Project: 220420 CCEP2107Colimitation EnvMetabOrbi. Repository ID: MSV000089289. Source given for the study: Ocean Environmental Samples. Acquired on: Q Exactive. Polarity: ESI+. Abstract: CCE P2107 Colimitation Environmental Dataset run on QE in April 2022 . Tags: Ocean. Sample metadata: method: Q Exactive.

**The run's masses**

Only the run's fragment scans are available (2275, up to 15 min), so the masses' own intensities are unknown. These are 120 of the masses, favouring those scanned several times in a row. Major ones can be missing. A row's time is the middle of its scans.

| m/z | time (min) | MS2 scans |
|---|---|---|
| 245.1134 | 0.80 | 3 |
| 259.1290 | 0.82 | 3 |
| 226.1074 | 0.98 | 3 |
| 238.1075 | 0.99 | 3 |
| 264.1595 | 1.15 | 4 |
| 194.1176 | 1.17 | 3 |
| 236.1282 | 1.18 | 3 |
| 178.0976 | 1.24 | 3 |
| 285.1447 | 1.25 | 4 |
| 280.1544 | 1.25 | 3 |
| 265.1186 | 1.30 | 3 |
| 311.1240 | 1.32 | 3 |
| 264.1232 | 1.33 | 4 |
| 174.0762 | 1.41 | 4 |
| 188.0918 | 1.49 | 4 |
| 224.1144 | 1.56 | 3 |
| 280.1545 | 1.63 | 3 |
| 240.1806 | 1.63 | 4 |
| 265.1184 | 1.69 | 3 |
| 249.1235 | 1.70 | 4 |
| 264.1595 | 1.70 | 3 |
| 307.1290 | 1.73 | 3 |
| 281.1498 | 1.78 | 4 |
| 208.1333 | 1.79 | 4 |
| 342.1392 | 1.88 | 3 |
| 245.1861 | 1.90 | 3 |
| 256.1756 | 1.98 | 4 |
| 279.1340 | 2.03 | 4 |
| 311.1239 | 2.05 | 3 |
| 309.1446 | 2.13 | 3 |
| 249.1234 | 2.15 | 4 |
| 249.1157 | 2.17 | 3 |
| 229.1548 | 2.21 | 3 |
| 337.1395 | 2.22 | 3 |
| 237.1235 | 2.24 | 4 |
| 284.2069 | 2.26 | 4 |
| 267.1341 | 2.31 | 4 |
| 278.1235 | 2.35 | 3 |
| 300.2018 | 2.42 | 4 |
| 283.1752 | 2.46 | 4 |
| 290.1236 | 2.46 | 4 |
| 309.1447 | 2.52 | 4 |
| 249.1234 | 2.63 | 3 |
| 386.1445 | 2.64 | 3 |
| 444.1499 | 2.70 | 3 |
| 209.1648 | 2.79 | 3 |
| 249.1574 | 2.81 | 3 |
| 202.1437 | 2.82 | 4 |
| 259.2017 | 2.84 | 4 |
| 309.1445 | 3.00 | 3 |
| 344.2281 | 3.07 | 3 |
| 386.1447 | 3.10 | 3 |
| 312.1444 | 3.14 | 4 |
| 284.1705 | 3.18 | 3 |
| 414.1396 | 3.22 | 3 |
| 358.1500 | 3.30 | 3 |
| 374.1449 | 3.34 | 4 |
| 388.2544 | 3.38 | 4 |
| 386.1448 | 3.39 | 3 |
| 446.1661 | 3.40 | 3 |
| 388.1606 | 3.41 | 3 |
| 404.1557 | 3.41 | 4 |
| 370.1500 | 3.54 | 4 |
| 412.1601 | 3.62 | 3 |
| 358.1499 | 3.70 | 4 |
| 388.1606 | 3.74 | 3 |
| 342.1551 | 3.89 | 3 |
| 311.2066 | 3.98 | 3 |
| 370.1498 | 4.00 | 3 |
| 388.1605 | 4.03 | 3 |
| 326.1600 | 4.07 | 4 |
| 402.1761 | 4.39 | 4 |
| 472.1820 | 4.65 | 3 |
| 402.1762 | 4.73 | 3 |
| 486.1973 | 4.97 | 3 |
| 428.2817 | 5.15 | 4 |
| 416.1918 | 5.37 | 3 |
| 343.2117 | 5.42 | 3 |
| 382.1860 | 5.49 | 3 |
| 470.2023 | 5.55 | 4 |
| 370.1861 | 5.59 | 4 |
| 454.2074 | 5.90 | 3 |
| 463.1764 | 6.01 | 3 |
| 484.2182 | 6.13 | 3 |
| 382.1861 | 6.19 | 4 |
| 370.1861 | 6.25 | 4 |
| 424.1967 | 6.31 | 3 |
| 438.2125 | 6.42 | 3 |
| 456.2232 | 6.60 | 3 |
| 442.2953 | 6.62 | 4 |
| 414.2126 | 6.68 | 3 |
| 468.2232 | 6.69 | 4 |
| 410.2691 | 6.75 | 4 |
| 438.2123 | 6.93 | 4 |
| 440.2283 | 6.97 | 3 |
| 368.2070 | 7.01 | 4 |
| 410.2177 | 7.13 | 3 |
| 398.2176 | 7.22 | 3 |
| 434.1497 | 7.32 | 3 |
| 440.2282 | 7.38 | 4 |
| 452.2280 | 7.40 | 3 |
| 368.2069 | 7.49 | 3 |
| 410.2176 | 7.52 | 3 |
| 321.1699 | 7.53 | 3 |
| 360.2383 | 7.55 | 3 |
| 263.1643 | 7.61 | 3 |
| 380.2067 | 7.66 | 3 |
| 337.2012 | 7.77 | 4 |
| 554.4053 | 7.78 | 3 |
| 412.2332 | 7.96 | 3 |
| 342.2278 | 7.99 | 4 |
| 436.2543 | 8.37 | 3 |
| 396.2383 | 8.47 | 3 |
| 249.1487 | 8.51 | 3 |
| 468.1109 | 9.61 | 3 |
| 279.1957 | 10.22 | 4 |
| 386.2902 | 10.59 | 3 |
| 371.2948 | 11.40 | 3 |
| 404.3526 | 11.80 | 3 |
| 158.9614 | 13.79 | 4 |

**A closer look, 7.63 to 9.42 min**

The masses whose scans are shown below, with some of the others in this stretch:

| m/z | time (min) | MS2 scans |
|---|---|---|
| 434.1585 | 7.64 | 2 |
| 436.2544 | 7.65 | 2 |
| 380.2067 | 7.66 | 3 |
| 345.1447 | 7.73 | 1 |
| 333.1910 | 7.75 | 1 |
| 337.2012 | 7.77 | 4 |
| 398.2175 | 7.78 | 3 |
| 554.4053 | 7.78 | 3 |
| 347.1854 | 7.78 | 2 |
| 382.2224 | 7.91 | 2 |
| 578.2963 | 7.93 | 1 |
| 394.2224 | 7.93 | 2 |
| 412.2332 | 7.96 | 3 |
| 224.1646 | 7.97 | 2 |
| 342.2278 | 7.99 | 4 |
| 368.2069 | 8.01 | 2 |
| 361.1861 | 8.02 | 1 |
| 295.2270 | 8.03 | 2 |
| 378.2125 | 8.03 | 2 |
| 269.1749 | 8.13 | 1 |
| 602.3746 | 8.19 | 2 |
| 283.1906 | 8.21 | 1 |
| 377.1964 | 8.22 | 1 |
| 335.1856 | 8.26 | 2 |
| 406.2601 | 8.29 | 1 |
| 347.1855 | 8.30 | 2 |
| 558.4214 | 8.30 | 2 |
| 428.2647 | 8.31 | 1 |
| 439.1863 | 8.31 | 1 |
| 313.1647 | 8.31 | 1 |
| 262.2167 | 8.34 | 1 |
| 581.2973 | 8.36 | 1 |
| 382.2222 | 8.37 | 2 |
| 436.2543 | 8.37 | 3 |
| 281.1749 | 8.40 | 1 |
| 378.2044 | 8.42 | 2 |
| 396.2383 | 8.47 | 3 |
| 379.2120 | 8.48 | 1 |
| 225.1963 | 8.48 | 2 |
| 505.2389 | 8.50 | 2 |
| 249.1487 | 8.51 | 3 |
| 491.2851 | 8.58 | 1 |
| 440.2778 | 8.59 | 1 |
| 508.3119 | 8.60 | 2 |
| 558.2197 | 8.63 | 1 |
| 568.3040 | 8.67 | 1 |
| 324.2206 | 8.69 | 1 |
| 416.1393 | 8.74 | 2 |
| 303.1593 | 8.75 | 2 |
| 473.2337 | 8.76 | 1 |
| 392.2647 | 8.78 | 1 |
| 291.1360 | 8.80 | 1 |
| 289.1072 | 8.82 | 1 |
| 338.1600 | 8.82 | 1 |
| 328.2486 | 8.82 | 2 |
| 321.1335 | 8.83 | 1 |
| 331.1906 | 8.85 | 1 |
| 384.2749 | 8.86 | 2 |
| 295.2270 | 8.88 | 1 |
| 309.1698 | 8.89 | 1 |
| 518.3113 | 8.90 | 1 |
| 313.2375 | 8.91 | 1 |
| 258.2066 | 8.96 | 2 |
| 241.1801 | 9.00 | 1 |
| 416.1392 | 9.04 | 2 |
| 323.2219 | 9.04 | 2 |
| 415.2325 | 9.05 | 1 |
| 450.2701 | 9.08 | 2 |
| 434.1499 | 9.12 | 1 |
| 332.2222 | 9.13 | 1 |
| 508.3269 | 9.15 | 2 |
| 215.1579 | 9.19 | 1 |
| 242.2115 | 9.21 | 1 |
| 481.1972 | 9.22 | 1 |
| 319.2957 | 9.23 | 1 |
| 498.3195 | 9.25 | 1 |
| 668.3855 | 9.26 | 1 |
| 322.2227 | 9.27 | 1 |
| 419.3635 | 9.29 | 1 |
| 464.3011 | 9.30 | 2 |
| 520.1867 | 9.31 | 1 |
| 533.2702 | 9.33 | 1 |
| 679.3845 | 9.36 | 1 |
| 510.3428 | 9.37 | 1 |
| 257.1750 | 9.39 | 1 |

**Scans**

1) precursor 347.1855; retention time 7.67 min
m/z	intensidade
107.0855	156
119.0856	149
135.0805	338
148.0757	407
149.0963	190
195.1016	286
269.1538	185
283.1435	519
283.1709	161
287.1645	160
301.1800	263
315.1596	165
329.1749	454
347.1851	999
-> Ion formula C20H27O5+; adduct and structure open. Confidence 1.00.
Peak assignments: 107.0855 C8H11+; 119.0856 C9H11+; 135.0805 C9H11O+; 149.0963 C10H13O+ (C10H14O4 lost); 195.1016 C11H15O3+ (C9H12O2 lost); 269.1538 C18H21O2+ (C2H6O3 lost); 287.1645 C18H23O3+ (C2H4O2 lost); 301.1800 C19H25O3+ (CH2O2 lost); 315.1596 C19H23O4+ (CH4O lost); 329.1749 C20H25O4+ (H2O lost); 347.1851 C20H27O5+ precursor

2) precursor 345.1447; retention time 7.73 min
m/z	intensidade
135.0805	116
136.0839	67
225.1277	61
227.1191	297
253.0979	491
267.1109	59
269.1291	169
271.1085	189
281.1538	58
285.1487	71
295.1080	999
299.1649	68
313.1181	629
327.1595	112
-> C18H21N2O5+; most likely C18H20N2O5 as [M+H]+. No structure assigned. Confidence 0.96.
Peak assignments: 135.0805 C9H11O+; 225.1277 C16H17O+ (C2H4N2O4 lost); 227.1191 C14H15N2O+ (C4H6O4 lost); 253.0979 C15H13N2O2+ (C3H8O3 lost); 269.1291 C16H17N2O2+ (C2H4O3 lost); 271.1085 C15H15N2O3+ (C3H6O2 lost); 295.1080 C17H15N2O3+; 313.1181 C17H17N2O4+ (CH4O lost)

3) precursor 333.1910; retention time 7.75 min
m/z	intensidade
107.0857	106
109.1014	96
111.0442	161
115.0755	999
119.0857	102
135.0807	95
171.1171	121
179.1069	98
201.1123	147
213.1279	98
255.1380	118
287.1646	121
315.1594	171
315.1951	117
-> C16H29O7+; most likely C16H28O7 as [M+H]+. No structure assigned. Confidence 0.95.
Peak assignments: 107.0857 C8H11+; 109.1014 C8H13+; 111.0442 C6H7O2+; 115.0755 C6H11O2+; 119.0857 C9H11+; 135.0807 C9H11O+; 171.1171 C13H15+; 179.1069 C11H15O2+; 201.1123 C10H17O4+ (C6H12O3 lost); 213.1279 C15H17O+

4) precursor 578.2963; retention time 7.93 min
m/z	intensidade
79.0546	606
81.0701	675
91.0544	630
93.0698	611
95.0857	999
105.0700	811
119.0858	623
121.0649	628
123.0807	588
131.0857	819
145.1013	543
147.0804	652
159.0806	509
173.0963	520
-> C30H44NO10+; most likely C30H40O10 as [M+NH4]+. No structure assigned. Confidence 0.96.
Peak assignments: 79.0546 C6H7+; 81.0701 C6H9+; 91.0544 C7H7+; 93.0698 C7H9+; 95.0857 C7H11+; 105.0700 C8H9+; 119.0858 C9H11+; 121.0649 C8H9O+; 123.0807 C8H11O+; 131.0857 C10H11+; 145.1013 C11H13+; 147.0804 C10H11O+; 159.0806 C11H11O+; 173.0963 C12H13O+

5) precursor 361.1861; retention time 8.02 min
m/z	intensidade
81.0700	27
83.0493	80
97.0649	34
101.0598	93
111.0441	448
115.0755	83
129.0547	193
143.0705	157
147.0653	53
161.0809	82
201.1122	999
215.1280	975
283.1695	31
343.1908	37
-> C17H29O8+; most likely C17H28O8 as [M+H]+. No structure assigned. Confidence 0.93.
Peak assignments: 83.0493 C5H7O+; 101.0598 C5H9O2+; 111.0441 C6H7O2+; 115.0755 C6H11O2+; 129.0547 C6H9O3+; 143.0705 C7H11O3+; 147.0653 C6H11O4+; 161.0809 C7H13O4+; 201.1122 C10H17O4+ (C7H12O4 lost); 215.1280 C11H19O4+ (C6H10O4 lost)

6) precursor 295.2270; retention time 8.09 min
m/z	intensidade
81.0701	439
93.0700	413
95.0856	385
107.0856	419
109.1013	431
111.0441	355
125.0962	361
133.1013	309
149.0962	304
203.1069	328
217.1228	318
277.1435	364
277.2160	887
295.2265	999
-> Ion formula C18H31O3+; adduct and structure open. Confidence 0.99.
Peak assignments: 81.0701 C6H9+; 93.0700 C7H9+; 95.0856 C7H11+; 107.0856 C8H11+ (C10H20O3 lost); 109.1013 C8H13+ (C10H18O3 lost); 111.0441 C6H7O2+ (C12H24O lost); 125.0962 C8H13O+ (C10H18O2 lost); 133.1013 C10H13+ (C8H18O3 lost); 149.0962 C10H13O+ (C8H18O2 lost); 277.2160 C18H29O2+ (H2O lost); 295.2265 C18H31O3+ precursor

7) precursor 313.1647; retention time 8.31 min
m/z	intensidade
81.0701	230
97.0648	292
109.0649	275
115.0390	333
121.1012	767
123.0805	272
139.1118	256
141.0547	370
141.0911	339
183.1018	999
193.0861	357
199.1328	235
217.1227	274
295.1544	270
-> C16H25O6+; most likely C16H24O6 as [M+H]+. No structure assigned. Confidence 0.85.
Peak assignments: 81.0701 C6H9+; 97.0648 C6H9O+; 109.0649 C7H9O+; 115.0390 C5H7O3+ (C11H18O3 lost); 121.1012 C9H13+ (C7H12O6 lost); 123.0805 C8H11O+ (C8H14O5 lost); 139.1118 C9H15O+ (C7H10O5 lost); 141.0547 C7H9O3+ (C9H16O3 lost); 141.0911 C8H13O2+ (C8H12O4 lost); 183.1018 C10H15O3+ (C6H10O3 lost); 193.0861 C11H13O3+ (C5H12O3 lost); 199.1328 C11H19O3+ (C5H6O3 lost); 217.1227 C14H17O2+; 295.1544 C16H23O5+ (H2O lost)

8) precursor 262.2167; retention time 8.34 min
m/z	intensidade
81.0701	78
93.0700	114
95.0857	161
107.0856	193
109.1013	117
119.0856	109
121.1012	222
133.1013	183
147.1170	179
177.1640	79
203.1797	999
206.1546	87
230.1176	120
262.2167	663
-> Ion formula C17H28NO+; adduct and structure open. Confidence 0.98.
Peak assignments: 81.0701 C6H9+ (C11H19NO lost); 93.0700 C7H9+ (C10H19NO lost); 95.0857 C7H11+ (C10H17NO lost); 107.0856 C8H11+ (C9H17NO lost); 109.1013 C8H13+ (C9H15NO lost); 119.0856 C9H11+ (C8H17NO lost); 121.1012 C9H13+ (C8H15NO lost); 133.1013 C10H13+ (C7H15NO lost); 147.1170 C11H15+ (C6H13NO lost); 177.1640 C13H21+ (C4H7NO lost); 203.1797 C15H23+ (C2H5NO lost); 206.1546 C13H20NO+ (C4H8 lost); 262.2167 C17H28NO+ precursor

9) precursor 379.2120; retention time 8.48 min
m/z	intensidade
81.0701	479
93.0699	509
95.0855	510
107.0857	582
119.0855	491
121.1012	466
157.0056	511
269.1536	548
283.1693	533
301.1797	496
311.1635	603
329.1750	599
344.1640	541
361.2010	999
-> C21H31O6+; most likely C21H30O6 as [M+H]+. No structure assigned. Confidence 0.71.
Peak assignments: 81.0701 C6H9+; 93.0699 C7H9+; 95.0855 C7H11+; 107.0857 C8H11+; 119.0855 C9H11+; 121.1012 C9H13+; 269.1536 C18H21O2+; 283.1693 C19H23O2+; 301.1797 C19H25O3+ (C2H6O3 lost); 329.1750 C20H25O4+; 361.2010 C21H29O5+ (H2O lost)

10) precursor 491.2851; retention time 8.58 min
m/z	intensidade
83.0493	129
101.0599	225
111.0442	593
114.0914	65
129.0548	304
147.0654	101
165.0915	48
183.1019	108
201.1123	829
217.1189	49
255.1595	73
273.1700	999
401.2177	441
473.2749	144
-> C24H43O10+; most likely C24H42O10 as [M+H]+. No structure assigned. Confidence 0.98.
Structure candidates for C24H42O10 [M+H]+, most likely first: O=C(CCCCC(=O)OCCCCOC(=O)CCCCC(=O)OCCCCO)OCCCCO (44%); something else (56%)
Peak assignments: 83.0493 C5H7O+; 101.0599 C5H9O2+; 111.0442 C6H7O2+; 129.0548 C6H9O3+; 147.0654 C6H11O4+; 165.0915 C10H13O2+; 183.1019 C10H15O3+; 201.1123 C10H17O4+; 255.1595 C14H23O4+; 273.1700 C14H25O5+; 401.2177 C20H33O8+ (C4H10O2 lost); 473.2749 C24H41O9+ (H2O lost)

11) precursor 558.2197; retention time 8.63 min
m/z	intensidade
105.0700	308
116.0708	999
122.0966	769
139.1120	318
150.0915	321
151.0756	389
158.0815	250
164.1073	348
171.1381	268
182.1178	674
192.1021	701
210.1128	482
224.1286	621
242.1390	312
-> Small ions: 171.1381 C10H19O2+, 164.1073 C10H14NO+, 158.0815 C7H12NO3+, 151.0756 C9H11O2+, 150.0915 C9H12NO+, 139.1120 C9H15O+, 122.0966 C8H12N+, 116.0708 C5H10NO2+, 105.0700 C8H9+. Candidate ion formulas, none certain: C25H36NO13+ 0.45. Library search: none.

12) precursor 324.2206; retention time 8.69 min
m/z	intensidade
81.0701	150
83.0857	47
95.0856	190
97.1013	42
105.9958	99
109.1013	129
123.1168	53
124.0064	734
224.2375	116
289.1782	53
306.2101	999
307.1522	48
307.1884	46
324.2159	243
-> C15H34NO4S+; most likely C15H33NO4S as [M+H]+. No structure assigned. Confidence 0.97.
Structure candidates for C15H33NO4S [M+H]+, most likely first: CCCCCCCCCCCCC(O)C(N)CS(=O)(=O)O (in silico) (13%); CC(C)CCCCCCCCCC(O)C(N)CS(=O)(=O)O (in silico) (3%); something else (84%)
Peak assignments: 81.0701 C6H9+; 83.0857 C6H11+; 95.0856 C7H11+; 97.1013 C7H13+; 105.9958 C2H4NO2S+; 109.1013 C8H13+; 123.1168 C9H15+; 124.0064 C2H6NO3S+; 224.2375 C15H30N+; 306.2101 C15H32NO3S+ (H2O lost)

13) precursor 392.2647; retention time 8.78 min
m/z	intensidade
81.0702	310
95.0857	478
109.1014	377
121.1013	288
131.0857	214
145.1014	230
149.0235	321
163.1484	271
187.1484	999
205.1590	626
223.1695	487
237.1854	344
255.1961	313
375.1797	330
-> Tentative composition C19H38NO7+. Another ion of the same compound would help confirm this. Confidence 0.56.
Peak assignments: 81.0702 C6H9+; 95.0857 C7H11+; 109.1014 C8H13+; 121.1013 C9H13+; 131.0857 C10H11+; 145.1014 C11H13+; 149.0235 C8H5O3+; 163.1484 C12H19+; 187.1484 C14H19+; 205.1590 C14H21O+; 255.1961 C15H27O3+ (C4H11NO4 lost)

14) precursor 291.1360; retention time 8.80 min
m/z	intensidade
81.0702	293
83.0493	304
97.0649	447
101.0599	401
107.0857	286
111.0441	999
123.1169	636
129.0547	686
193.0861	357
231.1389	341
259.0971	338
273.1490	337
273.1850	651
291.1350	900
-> Tentative composition C15H24KO3+. Another ion of the same compound would help confirm this. Confidence 0.70.
Peak assignments: 81.0702 C6H9+; 83.0493 C5H7O+; 97.0649 C6H9O+ (C9H15KO2 lost); 101.0599 C5H9O2+ (C10H15KO lost); 107.0857 C8H11+ (C7H13KO3 lost); 111.0441 C6H7O2+ (C9H17KO lost); 123.1169 C9H15+ (C6H9KO3 lost); 129.0547 C6H9O3+ (C9H15K lost); 291.1350 C15H24KO3+ precursor

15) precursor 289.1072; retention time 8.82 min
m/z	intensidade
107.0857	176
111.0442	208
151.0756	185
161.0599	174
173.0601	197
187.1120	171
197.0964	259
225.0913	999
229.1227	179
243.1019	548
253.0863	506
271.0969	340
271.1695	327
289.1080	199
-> Ion formula C16H17O5+; adduct and structure open. Confidence 1.00.
Peak assignments: 107.0857 C8H11+ (C8H6O5 lost); 111.0442 C6H7O2+ (C10H10O3 lost); 151.0756 C9H11O2+ (C7H6O3 lost); 161.0599 C10H9O2+ (C6H8O3 lost); 173.0601 C11H9O2+ (C5H8O3 lost); 187.1120 C13H15O+ (C3H2O4 lost); 197.0964 C14H13O+ (C2H4O4 lost); 225.0913 C15H13O2+ (CH2O2 + H2O lost); 243.1019 C15H15O3+ (CH2O2 lost); 253.0863 C16H13O3+ (2 H2O lost); 271.0969 C16H15O4+ (H2O lost); 289.1080 C16H17O5+ precursor

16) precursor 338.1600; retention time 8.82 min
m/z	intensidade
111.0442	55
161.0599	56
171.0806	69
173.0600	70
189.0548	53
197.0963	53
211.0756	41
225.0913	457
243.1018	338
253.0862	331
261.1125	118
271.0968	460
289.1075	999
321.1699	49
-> Ion formula C17H24NO6+; adduct and structure open. Confidence 1.00.
Peak assignments: 111.0442 C6H7O2+; 161.0599 C10H9O2+ (C7H15NO4 lost); 171.0806 C12H11O+ (C5H13NO5 lost); 173.0600 C11H9O2+ (C6H15NO4 lost); 189.0548 C11H9O3+ (C6H15NO3 lost); 197.0963 C14H13O+; 211.0756 C14H11O2+; 225.0913 C15H13O2+; 243.1018 C15H15O3+; 253.0862 C16H13O3+; 261.1125 C15H17O4+ (C2H7NO2 lost); 271.0968 C16H15O4+; 289.1075 C16H17O5+

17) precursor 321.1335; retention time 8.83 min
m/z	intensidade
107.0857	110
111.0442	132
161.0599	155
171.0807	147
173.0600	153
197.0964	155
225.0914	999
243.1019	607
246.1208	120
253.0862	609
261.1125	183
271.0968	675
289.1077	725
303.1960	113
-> C17H21O6+; most likely C17H20O6 as [M+H]+. No structure assigned. Confidence 0.96.
Peak assignments: 107.0857 C8H11+; 111.0442 C6H7O2+; 161.0599 C10H9O2+ (C7H12O4 lost); 171.0807 C12H11O+ (C5H10O5 lost); 173.0600 C11H9O2+ (C6H12O4 lost); 197.0964 C14H13O+ (C3H8O5 lost); 225.0914 C15H13O2+; 243.1019 C15H15O3+ (C2H6O3 lost); 253.0862 C16H13O3+; 261.1125 C15H17O4+ (C2H4O2 lost); 271.0968 C16H15O4+; 289.1077 C16H17O5+ (CH4O lost)

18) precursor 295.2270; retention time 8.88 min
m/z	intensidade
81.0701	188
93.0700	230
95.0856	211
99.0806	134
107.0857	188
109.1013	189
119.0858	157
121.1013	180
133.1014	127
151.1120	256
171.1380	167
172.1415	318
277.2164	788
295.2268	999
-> Ion formula C18H31O3+; adduct and structure open. Confidence 1.00.
Peak assignments: 81.0701 C6H9+; 93.0700 C7H9+; 95.0856 C7H11+; 99.0806 C6H11O+ (C12H20O2 lost); 107.0857 C8H11+ (C10H20O3 lost); 109.1013 C8H13+ (C10H18O3 lost); 119.0858 C9H11+ (C9H20O3 lost); 121.1013 C9H13+ (C9H18O3 lost); 133.1014 C10H13+ (C8H18O3 lost); 151.1120 C10H15O+ (C8H16O2 lost); 171.1380 C10H19O2+ (C8H12O lost); 277.2164 C18H29O2+ (H2O lost); 295.2268 C18H31O3+ precursor

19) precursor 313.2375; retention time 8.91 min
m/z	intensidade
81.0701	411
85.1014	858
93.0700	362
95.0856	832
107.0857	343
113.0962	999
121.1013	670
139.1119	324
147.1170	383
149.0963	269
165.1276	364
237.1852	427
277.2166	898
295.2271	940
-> Ion formula C18H33O4+; adduct and structure open. Confidence 0.99.
Peak assignments: 81.0701 C6H9+; 85.1014 C6H13+; 93.0700 C7H9+; 95.0856 C7H11+; 107.0857 C8H11+; 113.0962 C7H13O+; 121.1013 C9H13+ (C9H20O4 lost); 139.1119 C9H15O+ (C9H18O3 lost); 147.1170 C11H15+; 149.0963 C10H13O+; 165.1276 C11H17O+ (C7H16O3 lost); 237.1852 C15H25O2+ (C3H8O2 lost); 277.2166 C18H29O2+ (2 H2O lost); 295.2271 C18H31O3+ (H2O lost)

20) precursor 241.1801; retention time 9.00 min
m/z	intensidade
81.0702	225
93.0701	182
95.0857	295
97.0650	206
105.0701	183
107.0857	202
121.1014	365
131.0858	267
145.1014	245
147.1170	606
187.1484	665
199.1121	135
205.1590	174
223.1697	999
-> Tentatively the lipid FA 14:2;O (C14H24O3, [M+H]+). Confidence 0.51.
Peak assignments: 81.0702 C6H9+ (C8H16O3 lost); 93.0701 C7H9+ (C7H16O3 lost); 95.0857 C7H11+ (C7H14O3 lost); 97.0650 C6H9O+ (C8H16O2 lost); 105.0701 C8H9+; 107.0857 C8H11+ (C6H14O3 lost); 121.1014 C9H13+ (C5H12O3 lost); 131.0858 C10H11+; 145.1014 C11H13+; 147.1170 C11H15+; 187.1484 C14H19+ (3 H2O lost); 205.1590 C14H21O+ (2 H2O lost); 223.1697 C14H23O2+ (H2O lost)

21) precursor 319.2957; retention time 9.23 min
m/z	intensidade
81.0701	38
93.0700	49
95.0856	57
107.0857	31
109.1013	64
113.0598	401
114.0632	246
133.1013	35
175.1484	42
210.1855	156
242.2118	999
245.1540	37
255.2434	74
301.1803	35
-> Small ions: 113.0598 C6H9O2+, 109.1013 C8H13+, 95.0856 C7H11+. No formula scored well. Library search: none.

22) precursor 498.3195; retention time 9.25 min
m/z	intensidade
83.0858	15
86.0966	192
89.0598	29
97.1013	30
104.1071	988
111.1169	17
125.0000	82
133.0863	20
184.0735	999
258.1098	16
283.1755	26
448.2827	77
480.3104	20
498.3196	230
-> Tentatively the lipid LPC 15:0;O (C23H48NO8P, [M+H]+). Confidence 0.88.
Peak assignments: 86.0966 C5H12N+; 104.1071 C5H14NO+; 125.0000 C2H6O4P+; 184.0735 C5H15NO4P+; 448.2827 C22H43NO6P+; 498.3196 C23H49NO8P+ precursor

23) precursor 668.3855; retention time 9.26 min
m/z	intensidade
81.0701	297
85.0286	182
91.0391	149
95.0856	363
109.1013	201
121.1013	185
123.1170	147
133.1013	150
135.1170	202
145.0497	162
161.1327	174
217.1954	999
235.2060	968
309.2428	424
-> Tentative composition C31H58NO14+.
Peak assignments: 81.0701 C6H9+; 85.0286 C4H5O2+; 91.0391 C3H7O3+; 95.0856 C7H11+; 109.1013 C8H13+; 121.1013 C9H13+; 123.1170 C9H15+; 133.1013 C10H13+; 135.1170 C10H15+; 145.0497 C6H9O4+; 161.1327 C12H17+; 217.1954 C16H25+; 235.2060 C16H27O+; 309.2428 C19H33O3+

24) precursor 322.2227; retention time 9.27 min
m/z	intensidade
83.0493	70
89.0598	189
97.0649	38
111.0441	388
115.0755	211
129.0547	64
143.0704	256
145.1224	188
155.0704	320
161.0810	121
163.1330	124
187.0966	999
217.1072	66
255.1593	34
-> Ion formula C15H32NO6+; adduct and structure open. Confidence 1.00.
Peak assignments: 83.0493 C5H7O+; 89.0598 C4H9O2+; 111.0441 C6H7O2+; 115.0755 C6H11O2+; 129.0547 C6H9O3+; 143.0704 C7H11O3+; 145.1224 C8H17O2+ (C7H15NO4 lost); 155.0704 C8H11O3+; 161.0810 C7H13O4+ (C8H19NO2 lost); 163.1330 C8H19O3+ (C7H13NO3 lost)

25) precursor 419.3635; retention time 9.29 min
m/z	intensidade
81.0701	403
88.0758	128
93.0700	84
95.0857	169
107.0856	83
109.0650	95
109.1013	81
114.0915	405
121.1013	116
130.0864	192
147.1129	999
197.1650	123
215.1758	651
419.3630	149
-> C26H47N2O2+; most likely C26H46N2O2 as [M+H]+. No structure assigned. Confidence 0.85.
Peak assignments: 81.0701 C6H9+; 88.0758 C4H10NO+; 93.0700 C7H9+; 95.0857 C7H11+; 107.0856 C8H11+; 109.0650 C7H9O+; 109.1013 C8H13+; 114.0915 C6H12NO+; 121.1013 C9H13+; 130.0864 C6H12NO2+; 147.1129 C6H15N2O2+; 197.1650 C11H21N2O+; 215.1758 C11H23N2O2+; 419.3630 C26H47N2O2+ precursor

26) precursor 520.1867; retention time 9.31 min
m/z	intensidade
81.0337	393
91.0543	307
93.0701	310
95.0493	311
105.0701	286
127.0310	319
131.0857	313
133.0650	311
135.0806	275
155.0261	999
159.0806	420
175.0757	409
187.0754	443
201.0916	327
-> Small ions: 135.0806 C9H11O+, 131.0857 C10H11+, 105.0701 C8H9+, 95.0493 C6H7O+, 93.0701 C7H9+, 91.0543 C7H7+, 81.0337 C5H5O+. Commonly read as 91.0543 (benzyl or tropylium), though other structures fit. Candidate ion formulas, none certain: C22H36NO9P2+ 0.17. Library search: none.

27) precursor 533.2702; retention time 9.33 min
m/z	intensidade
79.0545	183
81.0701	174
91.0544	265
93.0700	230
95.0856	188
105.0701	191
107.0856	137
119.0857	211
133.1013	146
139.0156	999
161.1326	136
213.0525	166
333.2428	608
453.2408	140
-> Small ions: 161.1326 C12H17+, 133.1013 C10H13+, 119.0857 C9H11+, 107.0856 C8H11+, 105.0701 C8H9+, 95.0856 C7H11+, 93.0700 C7H9+, 91.0544 C7H7+, 81.0701 C6H9+, 79.0545 C6H7+. Commonly read as 91.0544 (benzyl or tropylium), though other structures fit. Candidate ion formulas, none certain: C26H46O7PS+ 0.11. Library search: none.

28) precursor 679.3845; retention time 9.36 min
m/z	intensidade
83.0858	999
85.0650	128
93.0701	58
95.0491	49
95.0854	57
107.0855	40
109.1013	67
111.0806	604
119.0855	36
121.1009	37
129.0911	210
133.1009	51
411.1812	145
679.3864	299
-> Tentative composition C40H55O9+. Confidence 0.75.
Peak assignments: 83.0858 C6H11+; 85.0650 C5H9O+; 93.0701 C7H9+; 95.0491 C6H7O+; 95.0854 C7H11+; 107.0855 C8H11+; 109.1013 C8H13+; 111.0806 C7H11O+; 129.0911 C7H13O2+; 133.1009 C10H13+; 411.1812 C24H27O6+; 679.3864 C40H55O9+ precursor

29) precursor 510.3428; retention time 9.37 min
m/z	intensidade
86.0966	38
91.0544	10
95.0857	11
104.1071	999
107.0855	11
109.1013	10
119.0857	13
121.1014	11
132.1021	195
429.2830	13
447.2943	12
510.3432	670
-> Likely LDGCC 18:4, CCC=CCC=CCC=CCC=CCCCCC(=O)OCC(O)COC(OCC[N+](C)(C)C)C(=O)[O-] or a close isomer (C28H47NO7, [M+H]+). Confidence 0.78.
Peak assignments: 104.1071 C5H14NO+; 132.1021 C6H14NO2+; 510.3432 C28H48NO7+ precursor

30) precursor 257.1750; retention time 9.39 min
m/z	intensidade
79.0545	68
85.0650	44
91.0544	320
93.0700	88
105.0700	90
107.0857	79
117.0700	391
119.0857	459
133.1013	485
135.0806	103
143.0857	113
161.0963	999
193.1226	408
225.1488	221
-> C14H25O4+; most likely C14H24O4 as [M+H]+. No structure assigned. Confidence 0.95.
Structure candidates for C14H24O4 [M+H]+, most likely first: COC(=O)CCCC=CCC=CCC(OC)OC (in silico) (7%); 4,4,9,9-tetramethoxycyclodeca-1,6-diene, COC1(OC)CC=CCC(OC)(OC)CC=CC1 (5%); something else (88%)
Peak assignments: 79.0545 C6H7+ (C8H18O4 lost); 85.0650 C5H9O+ (C9H16O3 lost); 91.0544 C7H7+; 93.0700 C7H9+ (C7H16O4 lost); 105.0700 C8H9+; 107.0857 C8H11+ (C6H14O4 lost); 117.0700 C9H9+; 119.0857 C9H11+; 133.1013 C10H13+; 135.0806 C9H11O+; 143.0857 C11H11+; 161.0963 C11H13O+; 193.1226 C12H17O2+; 225.1488 C13H21O3+ (CH4O lost)

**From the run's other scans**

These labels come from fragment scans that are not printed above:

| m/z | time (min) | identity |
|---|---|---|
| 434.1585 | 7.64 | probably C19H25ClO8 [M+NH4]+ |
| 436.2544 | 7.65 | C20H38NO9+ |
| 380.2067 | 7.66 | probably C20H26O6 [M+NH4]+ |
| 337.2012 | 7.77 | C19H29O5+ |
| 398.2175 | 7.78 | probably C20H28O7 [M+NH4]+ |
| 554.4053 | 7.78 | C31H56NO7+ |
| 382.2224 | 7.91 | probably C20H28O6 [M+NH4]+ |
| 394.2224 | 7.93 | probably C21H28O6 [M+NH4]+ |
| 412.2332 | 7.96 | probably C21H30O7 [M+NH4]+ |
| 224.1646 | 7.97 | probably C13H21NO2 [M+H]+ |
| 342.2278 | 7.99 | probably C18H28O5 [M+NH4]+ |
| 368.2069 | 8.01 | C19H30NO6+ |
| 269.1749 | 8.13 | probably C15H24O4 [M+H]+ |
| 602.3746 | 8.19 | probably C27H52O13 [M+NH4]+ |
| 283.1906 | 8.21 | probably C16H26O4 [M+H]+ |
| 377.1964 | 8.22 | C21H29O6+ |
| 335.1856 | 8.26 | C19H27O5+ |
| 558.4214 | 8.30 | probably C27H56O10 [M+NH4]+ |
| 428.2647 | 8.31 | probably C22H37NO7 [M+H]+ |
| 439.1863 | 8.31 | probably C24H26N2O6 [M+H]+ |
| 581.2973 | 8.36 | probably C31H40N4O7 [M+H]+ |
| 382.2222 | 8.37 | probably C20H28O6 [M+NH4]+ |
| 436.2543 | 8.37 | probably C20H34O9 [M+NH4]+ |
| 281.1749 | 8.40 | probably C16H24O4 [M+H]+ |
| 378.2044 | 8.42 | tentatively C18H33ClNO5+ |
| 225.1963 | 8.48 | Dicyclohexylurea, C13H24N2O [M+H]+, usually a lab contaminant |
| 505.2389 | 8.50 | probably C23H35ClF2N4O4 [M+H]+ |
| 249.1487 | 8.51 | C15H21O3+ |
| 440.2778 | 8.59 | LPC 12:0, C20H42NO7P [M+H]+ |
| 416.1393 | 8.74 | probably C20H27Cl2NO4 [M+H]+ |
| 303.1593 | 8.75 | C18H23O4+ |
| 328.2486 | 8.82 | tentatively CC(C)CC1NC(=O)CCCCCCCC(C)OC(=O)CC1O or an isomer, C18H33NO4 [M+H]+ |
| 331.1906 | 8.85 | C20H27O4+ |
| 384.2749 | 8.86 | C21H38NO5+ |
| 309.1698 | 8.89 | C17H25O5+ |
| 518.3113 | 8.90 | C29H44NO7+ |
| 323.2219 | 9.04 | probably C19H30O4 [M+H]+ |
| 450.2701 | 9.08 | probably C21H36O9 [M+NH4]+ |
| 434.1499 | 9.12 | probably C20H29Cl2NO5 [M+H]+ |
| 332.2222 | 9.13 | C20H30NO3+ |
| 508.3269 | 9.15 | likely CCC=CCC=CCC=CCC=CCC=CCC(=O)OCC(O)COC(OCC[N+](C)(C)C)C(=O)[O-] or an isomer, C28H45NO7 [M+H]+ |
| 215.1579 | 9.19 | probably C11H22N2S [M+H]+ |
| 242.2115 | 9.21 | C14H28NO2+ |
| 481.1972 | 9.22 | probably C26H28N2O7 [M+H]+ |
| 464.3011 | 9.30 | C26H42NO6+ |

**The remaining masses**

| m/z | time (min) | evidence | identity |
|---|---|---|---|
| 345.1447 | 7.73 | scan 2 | probably C18H20N2O5 [M+H]+ |
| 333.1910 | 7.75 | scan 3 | probably C16H28O7 [M+H]+ |
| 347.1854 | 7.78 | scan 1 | C20H27O5+ |
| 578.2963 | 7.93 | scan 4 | probably C30H40O10 [M+NH4]+ |
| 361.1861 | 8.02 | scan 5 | probably C17H28O8 [M+H]+ |
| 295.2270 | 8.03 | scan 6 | C18H31O3+ |
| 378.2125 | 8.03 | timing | probably [M+NH4]+ of the molecule that gives 361.1861 (C17H28O8) |
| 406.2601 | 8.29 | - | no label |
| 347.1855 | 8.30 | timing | probably [M+H-H2O]+ of the molecule that gives 382.2222 (C20H28O6) |
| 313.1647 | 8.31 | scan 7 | probably C16H24O6 [M+H]+ |
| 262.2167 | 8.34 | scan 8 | C17H28NO+ |
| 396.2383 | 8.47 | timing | probably [M+NH4]+ of the molecule that gives 379.2120 (C21H30O6) |
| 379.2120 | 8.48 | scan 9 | probably C21H30O6 [M+H]+ |
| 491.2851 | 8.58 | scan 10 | probably C24H42O10 [M+H]+ |
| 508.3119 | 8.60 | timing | probably [M+NH4]+ of the molecule that gives 491.2851 (C24H42O10) |
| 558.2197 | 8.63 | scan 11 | no label |
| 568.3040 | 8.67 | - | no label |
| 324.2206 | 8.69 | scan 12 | probably C15H33NO4S [M+H]+ |
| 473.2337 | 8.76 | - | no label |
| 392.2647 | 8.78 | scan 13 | tentatively C19H38NO7+ |
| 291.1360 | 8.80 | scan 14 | tentatively C15H24KO3+ |
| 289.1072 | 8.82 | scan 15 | C16H17O5+ |
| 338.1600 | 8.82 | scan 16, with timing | probably [M+NH4]+ of the molecule that gives 321.1335 (C17H20O6) |
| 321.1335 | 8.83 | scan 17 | probably C17H20O6 [M+H]+ |
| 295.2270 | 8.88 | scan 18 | C18H31O3+ |
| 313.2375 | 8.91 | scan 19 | C18H33O4+ |
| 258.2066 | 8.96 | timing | probably [M+NH4]+ of the molecule that gives 241.1801 (tentatively FA 14:2;O) |
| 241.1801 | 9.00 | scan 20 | tentatively FA 14:2;O, C14H24O3 [M+H]+ |
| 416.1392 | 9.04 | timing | probably [M+H-H2O]+ of the molecule that gives 434.1499 (C20H29Cl2NO5) |
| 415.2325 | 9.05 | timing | probably [M+H-H2O]+ of the molecule that gives 450.2701 (C21H36O9) |
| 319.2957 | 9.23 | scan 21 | no label |
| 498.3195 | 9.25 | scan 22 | tentatively LPC 15:0;O, C23H48NO8P [M+H]+ |
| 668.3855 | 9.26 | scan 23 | tentatively C31H58NO14+ |
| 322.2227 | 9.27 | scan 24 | C15H32NO6+ |
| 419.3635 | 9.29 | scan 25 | probably C26H46N2O2 [M+H]+ |
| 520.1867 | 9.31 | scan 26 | no label |
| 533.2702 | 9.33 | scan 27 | no label |
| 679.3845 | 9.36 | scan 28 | tentatively C40H55O9+ |
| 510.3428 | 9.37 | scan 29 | likely LDGCC 18:4 or an isomer, C28H47NO7 [M+H]+ |
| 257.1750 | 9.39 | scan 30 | probably C14H24O4 [M+H]+ |

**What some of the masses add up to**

- At 8.02 min, 2 masses probably come from one molecule, C17H28O8: 361.1861 [M+H]+ and 378.2125 [M+NH4]+.
- At 8.37 min, 2 masses probably come from one molecule, C20H28O6: 382.2222 [M+NH4]+ and 347.1855 [M+H-H2O]+.
- At 8.48 min, 2 masses probably come from one molecule, C21H30O6: 379.2120 [M+H]+ and 396.2383 [M+NH4]+.
- At 8.58 min, 2 masses probably come from one molecule, C24H42O10: 491.2851 [M+H]+ and 508.3119 [M+NH4]+.
- At 8.83 min, 2 masses probably come from one molecule, C17H20O6: 321.1335 [M+H]+ and 338.1600 [M+NH4]+.
- At 9.00 min, 2 masses probably come from one molecule, tentatively FA 14:2;O (C14H24O3): 241.1801 [M+H]+ and 258.2066 [M+NH4]+.
- At 9.08 min, 2 masses probably come from one molecule, C21H36O9: 450.2701 [M+NH4]+ and 415.2325 [M+H-H2O]+.
- At 9.12 min, 2 masses probably come from one molecule, C20H29Cl2NO5: 434.1499 [M+H]+ and 416.1392 [M+H-H2O]+.